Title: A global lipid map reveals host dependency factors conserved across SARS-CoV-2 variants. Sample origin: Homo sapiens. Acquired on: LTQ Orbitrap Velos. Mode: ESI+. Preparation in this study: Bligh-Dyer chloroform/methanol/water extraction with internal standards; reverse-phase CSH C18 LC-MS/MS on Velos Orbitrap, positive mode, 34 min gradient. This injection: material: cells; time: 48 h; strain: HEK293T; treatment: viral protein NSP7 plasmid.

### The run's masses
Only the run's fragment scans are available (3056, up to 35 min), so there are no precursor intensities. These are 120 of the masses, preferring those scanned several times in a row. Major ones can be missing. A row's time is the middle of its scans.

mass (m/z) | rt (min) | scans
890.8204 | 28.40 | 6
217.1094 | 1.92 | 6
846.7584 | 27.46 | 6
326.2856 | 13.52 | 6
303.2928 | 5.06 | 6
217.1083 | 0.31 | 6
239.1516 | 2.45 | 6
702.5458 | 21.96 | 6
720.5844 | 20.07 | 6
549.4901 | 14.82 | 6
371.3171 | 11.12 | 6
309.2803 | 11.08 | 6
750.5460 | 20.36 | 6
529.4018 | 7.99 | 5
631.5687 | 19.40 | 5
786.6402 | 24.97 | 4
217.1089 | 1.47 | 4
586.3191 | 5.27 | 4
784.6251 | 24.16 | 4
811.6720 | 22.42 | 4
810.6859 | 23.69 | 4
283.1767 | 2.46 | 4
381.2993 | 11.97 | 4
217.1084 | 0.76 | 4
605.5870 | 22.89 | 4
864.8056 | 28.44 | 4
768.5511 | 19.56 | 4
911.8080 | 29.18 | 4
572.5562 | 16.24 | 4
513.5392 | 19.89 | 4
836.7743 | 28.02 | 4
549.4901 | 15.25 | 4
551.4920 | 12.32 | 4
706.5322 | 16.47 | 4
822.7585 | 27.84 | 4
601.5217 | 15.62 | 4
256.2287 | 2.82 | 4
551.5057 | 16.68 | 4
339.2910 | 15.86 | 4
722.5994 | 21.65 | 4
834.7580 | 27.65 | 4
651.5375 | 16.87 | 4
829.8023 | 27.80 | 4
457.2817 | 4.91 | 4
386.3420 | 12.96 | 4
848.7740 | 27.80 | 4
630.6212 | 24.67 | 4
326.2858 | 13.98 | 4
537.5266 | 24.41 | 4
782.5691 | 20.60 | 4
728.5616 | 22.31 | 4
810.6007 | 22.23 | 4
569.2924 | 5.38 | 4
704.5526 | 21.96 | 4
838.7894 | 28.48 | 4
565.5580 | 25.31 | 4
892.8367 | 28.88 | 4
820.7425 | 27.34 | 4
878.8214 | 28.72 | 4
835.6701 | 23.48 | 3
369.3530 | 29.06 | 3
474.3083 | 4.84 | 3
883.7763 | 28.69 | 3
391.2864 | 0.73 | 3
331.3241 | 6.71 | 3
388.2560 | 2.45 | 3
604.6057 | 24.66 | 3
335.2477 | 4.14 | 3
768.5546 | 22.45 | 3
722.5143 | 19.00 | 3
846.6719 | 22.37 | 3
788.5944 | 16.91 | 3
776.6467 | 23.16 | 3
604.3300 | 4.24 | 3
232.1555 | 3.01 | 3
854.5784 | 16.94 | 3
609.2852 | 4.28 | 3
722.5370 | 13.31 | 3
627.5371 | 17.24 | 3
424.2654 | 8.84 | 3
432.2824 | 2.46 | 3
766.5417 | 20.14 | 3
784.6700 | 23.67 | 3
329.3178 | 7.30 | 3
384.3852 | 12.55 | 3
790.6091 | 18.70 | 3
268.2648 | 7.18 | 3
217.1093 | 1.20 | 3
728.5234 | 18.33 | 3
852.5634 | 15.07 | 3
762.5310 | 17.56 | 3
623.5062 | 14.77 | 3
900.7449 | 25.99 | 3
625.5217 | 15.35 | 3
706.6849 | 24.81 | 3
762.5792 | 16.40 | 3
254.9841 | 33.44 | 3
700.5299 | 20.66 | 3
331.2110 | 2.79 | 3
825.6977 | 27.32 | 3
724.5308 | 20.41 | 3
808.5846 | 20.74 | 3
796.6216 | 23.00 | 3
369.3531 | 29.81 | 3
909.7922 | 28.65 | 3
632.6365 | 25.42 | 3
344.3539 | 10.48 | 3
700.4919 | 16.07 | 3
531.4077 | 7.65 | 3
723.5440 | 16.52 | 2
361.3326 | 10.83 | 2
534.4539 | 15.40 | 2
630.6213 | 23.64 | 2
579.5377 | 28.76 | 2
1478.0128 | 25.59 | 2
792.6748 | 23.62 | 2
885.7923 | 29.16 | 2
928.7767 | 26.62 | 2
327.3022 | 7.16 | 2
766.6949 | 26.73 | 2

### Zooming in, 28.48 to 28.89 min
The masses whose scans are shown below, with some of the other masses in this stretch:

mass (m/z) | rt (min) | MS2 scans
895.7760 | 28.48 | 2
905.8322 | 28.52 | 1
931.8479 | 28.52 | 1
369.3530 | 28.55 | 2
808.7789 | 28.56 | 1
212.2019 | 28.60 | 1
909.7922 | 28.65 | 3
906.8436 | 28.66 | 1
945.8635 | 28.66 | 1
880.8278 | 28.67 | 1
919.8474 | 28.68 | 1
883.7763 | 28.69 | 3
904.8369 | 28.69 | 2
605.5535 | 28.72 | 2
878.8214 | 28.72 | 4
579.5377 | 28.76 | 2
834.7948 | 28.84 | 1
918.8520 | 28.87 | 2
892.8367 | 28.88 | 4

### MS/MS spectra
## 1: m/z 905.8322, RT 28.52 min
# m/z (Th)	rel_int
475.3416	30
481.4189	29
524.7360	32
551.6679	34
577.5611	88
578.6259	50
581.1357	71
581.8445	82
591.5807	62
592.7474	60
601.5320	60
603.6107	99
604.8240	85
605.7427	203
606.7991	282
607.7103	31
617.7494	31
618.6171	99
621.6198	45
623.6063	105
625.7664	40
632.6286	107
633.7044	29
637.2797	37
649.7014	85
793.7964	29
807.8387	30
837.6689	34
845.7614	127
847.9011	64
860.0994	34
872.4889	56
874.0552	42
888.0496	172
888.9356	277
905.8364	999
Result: Best ion formula, uncertain: C56H109N2O6+. This ion alone may not settle the call.

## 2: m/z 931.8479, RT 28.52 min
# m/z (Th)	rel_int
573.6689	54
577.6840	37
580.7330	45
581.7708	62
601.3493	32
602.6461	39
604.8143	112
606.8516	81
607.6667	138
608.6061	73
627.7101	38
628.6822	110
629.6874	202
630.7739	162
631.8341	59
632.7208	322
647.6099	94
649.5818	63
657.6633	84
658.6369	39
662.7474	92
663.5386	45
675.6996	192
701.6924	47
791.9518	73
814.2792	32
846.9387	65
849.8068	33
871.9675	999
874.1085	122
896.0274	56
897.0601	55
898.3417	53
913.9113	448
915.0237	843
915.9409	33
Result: Best ion formula, uncertain: C58H111N2O6+. This ion alone may not settle the call.

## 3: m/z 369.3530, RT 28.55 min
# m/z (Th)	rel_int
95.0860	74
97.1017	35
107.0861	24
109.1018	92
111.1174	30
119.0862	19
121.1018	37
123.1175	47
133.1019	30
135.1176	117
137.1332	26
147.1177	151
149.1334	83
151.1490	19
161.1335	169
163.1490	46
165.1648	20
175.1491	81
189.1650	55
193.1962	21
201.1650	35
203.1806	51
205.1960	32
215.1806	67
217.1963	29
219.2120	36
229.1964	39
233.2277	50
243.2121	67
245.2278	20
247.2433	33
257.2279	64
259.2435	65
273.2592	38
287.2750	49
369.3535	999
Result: Ion formula C27H45+; adduct and structure open. Estimated probability 1.00.
Annotated peaks: 95.0860: C7H11+; 97.1017: C7H13+; 107.0861: C8H11+; 109.1018: C8H13+; 111.1174: C8H15+; 119.0862: C9H11+; 121.1018: C9H13+; 123.1175: C9H15+; 133.1019: C10H13+; 135.1176: C10H15+; 137.1332: C10H17+; 147.1177: C11H15+; 149.1334: C11H17+; 151.1490: C11H19+; 161.1335: C12H17+; 163.1490: C12H19+; 165.1648: C12H21+; 175.1491: C13H19+; 189.1650: C14H21+; 193.1962: C14H25+; 201.1650: C15H21+; 203.1806: C15H23+; 205.1960: C15H25+; 215.1806: C16H23+; 217.1963: C16H25+; 219.2120: C16H27+; 229.1964: C17H25+; 233.2277: C17H29+; 243.2121: C18H27+; 245.2278: C18H29+; 247.2433: C18H31+; 257.2279: C19H29+; 259.2435: C19H31+; 273.2592: C20H33+; 287.2750: C21H35+; 369.3535: precursor

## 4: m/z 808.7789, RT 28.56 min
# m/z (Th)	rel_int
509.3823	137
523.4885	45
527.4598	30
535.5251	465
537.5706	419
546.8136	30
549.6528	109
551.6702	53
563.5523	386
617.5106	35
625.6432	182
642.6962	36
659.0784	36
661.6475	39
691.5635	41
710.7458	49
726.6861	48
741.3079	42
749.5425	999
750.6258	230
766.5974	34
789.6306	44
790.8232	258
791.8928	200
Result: Best ion formula, uncertain: C51H102NO5+. A better scan would help confirm this.

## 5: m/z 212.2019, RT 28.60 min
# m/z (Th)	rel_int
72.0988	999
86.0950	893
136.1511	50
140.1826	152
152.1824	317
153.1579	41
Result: Best ion formula, uncertain: C13H26NO+. Some main peaks are unassigned, so the spectrum may be mixed.

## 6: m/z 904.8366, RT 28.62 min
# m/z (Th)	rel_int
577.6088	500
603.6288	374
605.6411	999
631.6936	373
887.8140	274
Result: Best ion formula, uncertain: C57H110NO6+.

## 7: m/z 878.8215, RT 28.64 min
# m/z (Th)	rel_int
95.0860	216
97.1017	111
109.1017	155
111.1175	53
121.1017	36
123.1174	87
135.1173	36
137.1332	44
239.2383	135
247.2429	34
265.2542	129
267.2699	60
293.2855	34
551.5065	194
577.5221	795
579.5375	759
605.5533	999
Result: Level 3: TG 52:1 | C55H104O6 | [M+NH4]+.
Annotated peaks: 95.0860: C7H11+; 97.1017: C7H13+; 109.1017: C8H13+; 111.1175: C8H15+; 123.1174: C9H15+; 137.1332: C10H17+; 239.2383: C16H31O+; 265.2542: C18H33O+; 267.2699: C18H35O+; 551.5065: C35H67O4+; 577.5221: C37H69O4+; 579.5375: C37H71O4+; 605.5533: C39H73O4+

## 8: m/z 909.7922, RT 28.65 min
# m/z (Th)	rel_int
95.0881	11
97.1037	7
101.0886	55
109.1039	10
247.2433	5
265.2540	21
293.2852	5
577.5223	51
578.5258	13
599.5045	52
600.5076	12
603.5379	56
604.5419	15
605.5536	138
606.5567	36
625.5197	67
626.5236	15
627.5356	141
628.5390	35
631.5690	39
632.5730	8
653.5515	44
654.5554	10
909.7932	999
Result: Likely formula C57H106O6 ([M+Na]+, ion C57H106NaO6+). Estimated probability 0.95.
Annotated peaks: 265.2540: C18H33O+; 577.5223: C37H69O4+; 599.5045: C37H68NaO4+; 603.5379: C39H71O4+; 605.5536: C39H73O4+; 625.5197: C39H70NaO4+; 627.5356: C39H72NaO4+; 631.5690: C41H75O4+; 653.5515: C41H74NaO4+; 909.7932: precursor

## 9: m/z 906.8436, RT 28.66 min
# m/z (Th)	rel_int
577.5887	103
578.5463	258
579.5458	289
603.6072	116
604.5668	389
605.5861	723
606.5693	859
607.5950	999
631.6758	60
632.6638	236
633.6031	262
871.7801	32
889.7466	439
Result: Ion formula C57H110NO6+; adduct and structure open. The selected precursor is its M+2 isotope peak.

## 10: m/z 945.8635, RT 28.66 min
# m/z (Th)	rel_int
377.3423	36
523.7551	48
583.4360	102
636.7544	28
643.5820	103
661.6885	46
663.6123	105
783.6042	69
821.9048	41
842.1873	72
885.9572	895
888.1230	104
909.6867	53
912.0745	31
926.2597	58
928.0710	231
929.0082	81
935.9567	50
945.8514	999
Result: Best ion formula, uncertain: C59H113N2O6+. This ion alone may not settle the call.

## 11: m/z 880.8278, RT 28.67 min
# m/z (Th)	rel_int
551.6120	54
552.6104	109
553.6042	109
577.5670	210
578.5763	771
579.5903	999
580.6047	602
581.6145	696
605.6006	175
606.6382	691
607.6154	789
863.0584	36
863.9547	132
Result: Best ion formula, uncertain: C55H108NO6+. The selected precursor is its M+2 isotope peak.

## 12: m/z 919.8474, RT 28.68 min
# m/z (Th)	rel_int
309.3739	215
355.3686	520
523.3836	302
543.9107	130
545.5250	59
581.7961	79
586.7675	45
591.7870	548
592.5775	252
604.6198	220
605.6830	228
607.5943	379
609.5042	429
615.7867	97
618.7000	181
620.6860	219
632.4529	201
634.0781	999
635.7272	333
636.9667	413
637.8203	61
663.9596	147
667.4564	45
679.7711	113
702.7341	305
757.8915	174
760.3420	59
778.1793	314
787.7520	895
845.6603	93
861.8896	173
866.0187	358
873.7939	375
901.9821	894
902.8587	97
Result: Best ion formula, uncertain: C57H111N2O6+. This ion alone may not settle the call.

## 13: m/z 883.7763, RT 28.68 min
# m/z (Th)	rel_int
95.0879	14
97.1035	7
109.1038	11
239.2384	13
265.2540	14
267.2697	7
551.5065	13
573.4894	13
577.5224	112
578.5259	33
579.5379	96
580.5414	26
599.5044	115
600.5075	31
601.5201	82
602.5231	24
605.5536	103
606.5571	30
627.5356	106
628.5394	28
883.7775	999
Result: Comes out with scan 7, and the two masses fit one molecule, C55H104O6, as [M+NH4]+ there and [M+Na]+ here. The ion is then C55H104NaO6+.
Annotated peaks: 239.2384: C16H31O+; 265.2540: C18H33O+; 267.2697: C18H35O+; 551.5065: C35H67O4+; 577.5224: C37H69O4+; 579.5379: C37H71O4+; 599.5044: C37H68NaO4+; 601.5201: C37H70NaO4+; 605.5536: C39H73O4+; 627.5356: C39H72NaO4+; 883.7775: precursor

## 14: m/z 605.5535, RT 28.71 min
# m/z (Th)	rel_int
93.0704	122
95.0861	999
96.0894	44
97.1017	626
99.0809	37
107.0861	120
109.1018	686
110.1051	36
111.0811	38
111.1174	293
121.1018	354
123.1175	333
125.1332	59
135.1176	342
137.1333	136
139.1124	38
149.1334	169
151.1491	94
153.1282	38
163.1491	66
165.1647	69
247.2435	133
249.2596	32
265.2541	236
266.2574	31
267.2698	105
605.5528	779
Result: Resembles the [M+H-H2O]+ spectrum of DG 34:1 (m/z 577.5190); the precursor differs by +C2H4. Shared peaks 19, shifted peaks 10. That gives C39H73O4+. The scaffold is a hypothesis.
Annotated peaks: 93.0704: C7H9+; 95.0861: C7H11+; 97.1017: C7H13+; 99.0809: C6H11O+; 107.0861: C8H11+; 109.1018: C8H13+; 111.0811: C7H11O+; 111.1174: C8H15+; 121.1018: C9H13+; 123.1175: C9H15+; 125.1332: C9H17+; 135.1176: C10H15+; 137.1333: C10H17+; 139.1124: C9H15O+; 149.1334: C11H17+; 151.1491: C11H19+; 163.1491: C12H19+; 165.1647: C12H21+; 247.2435: C18H31+; 265.2541: C18H33O+; 267.2698: C18H35O+; 605.5528: precursor

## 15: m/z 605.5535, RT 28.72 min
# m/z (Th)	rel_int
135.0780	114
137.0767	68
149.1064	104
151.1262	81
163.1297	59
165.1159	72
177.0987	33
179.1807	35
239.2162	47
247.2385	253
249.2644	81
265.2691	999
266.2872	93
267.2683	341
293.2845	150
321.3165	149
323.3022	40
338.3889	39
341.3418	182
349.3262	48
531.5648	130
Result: Best ion formula, uncertain: C39H73O4+. Some main peaks are unassigned, so the spectrum may be mixed.

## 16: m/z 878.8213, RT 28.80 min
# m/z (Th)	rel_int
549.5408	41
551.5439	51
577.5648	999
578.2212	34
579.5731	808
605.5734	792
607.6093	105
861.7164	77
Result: Best ion formula, uncertain: C55H108NO6+. A better scan would help confirm this.

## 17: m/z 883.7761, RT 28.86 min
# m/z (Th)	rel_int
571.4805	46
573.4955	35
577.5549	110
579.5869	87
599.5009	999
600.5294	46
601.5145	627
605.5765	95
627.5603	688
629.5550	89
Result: This mass peaks at the same time as that of scan 7, and the two masses fit one molecule, C55H104O6, as [M+NH4]+ there and [M+Na]+ here. That would make the ion C55H104NaO6+.

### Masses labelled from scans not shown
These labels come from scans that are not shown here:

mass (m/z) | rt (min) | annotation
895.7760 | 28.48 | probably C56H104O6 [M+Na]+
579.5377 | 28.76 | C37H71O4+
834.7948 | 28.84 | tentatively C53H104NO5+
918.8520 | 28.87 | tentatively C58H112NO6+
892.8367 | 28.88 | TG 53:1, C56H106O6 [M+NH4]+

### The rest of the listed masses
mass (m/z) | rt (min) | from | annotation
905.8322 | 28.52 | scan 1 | tentatively C56H109N2O6+
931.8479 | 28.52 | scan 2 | tentatively C58H111N2O6+
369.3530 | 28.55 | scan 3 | C27H45+
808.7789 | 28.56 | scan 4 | tentatively C51H102NO5+
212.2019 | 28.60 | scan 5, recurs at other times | tentatively C13H26NO+ (the spectrum may be mixed) (perhaps background, or a peak's tail)
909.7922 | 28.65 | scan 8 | probably C57H106O6 [M+Na]+
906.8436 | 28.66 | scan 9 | perhaps an isotope peak of C57H110NO6+
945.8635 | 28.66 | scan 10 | tentatively C59H113N2O6+
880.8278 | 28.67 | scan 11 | perhaps an isotope peak of C55H108NO6+
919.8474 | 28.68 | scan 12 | tentatively C57H111N2O6+
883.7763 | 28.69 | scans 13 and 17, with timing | probably [M+Na]+ of the molecule that gives 878.8214 (TG 52:1)
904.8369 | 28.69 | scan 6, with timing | probably [M+NH4]+ of the molecule that gives 909.7922 (C57H106O6)
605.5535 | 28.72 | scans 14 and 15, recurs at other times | C39H73O4+ (perhaps background, or a peak's tail)
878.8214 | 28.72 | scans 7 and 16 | TG 52:1, C55H104O6 [M+NH4]+

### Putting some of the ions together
- At 28.65 min, 2 masses probably come from one molecule, C57H106O6: 909.7922 [M+Na]+ and 904.8369 [M+NH4]+.
- At 28.72 min, 2 masses probably come from one molecule, TG 52:1 (C55H104O6): 878.8214 [M+NH4]+ and 883.7763 [M+Na]+.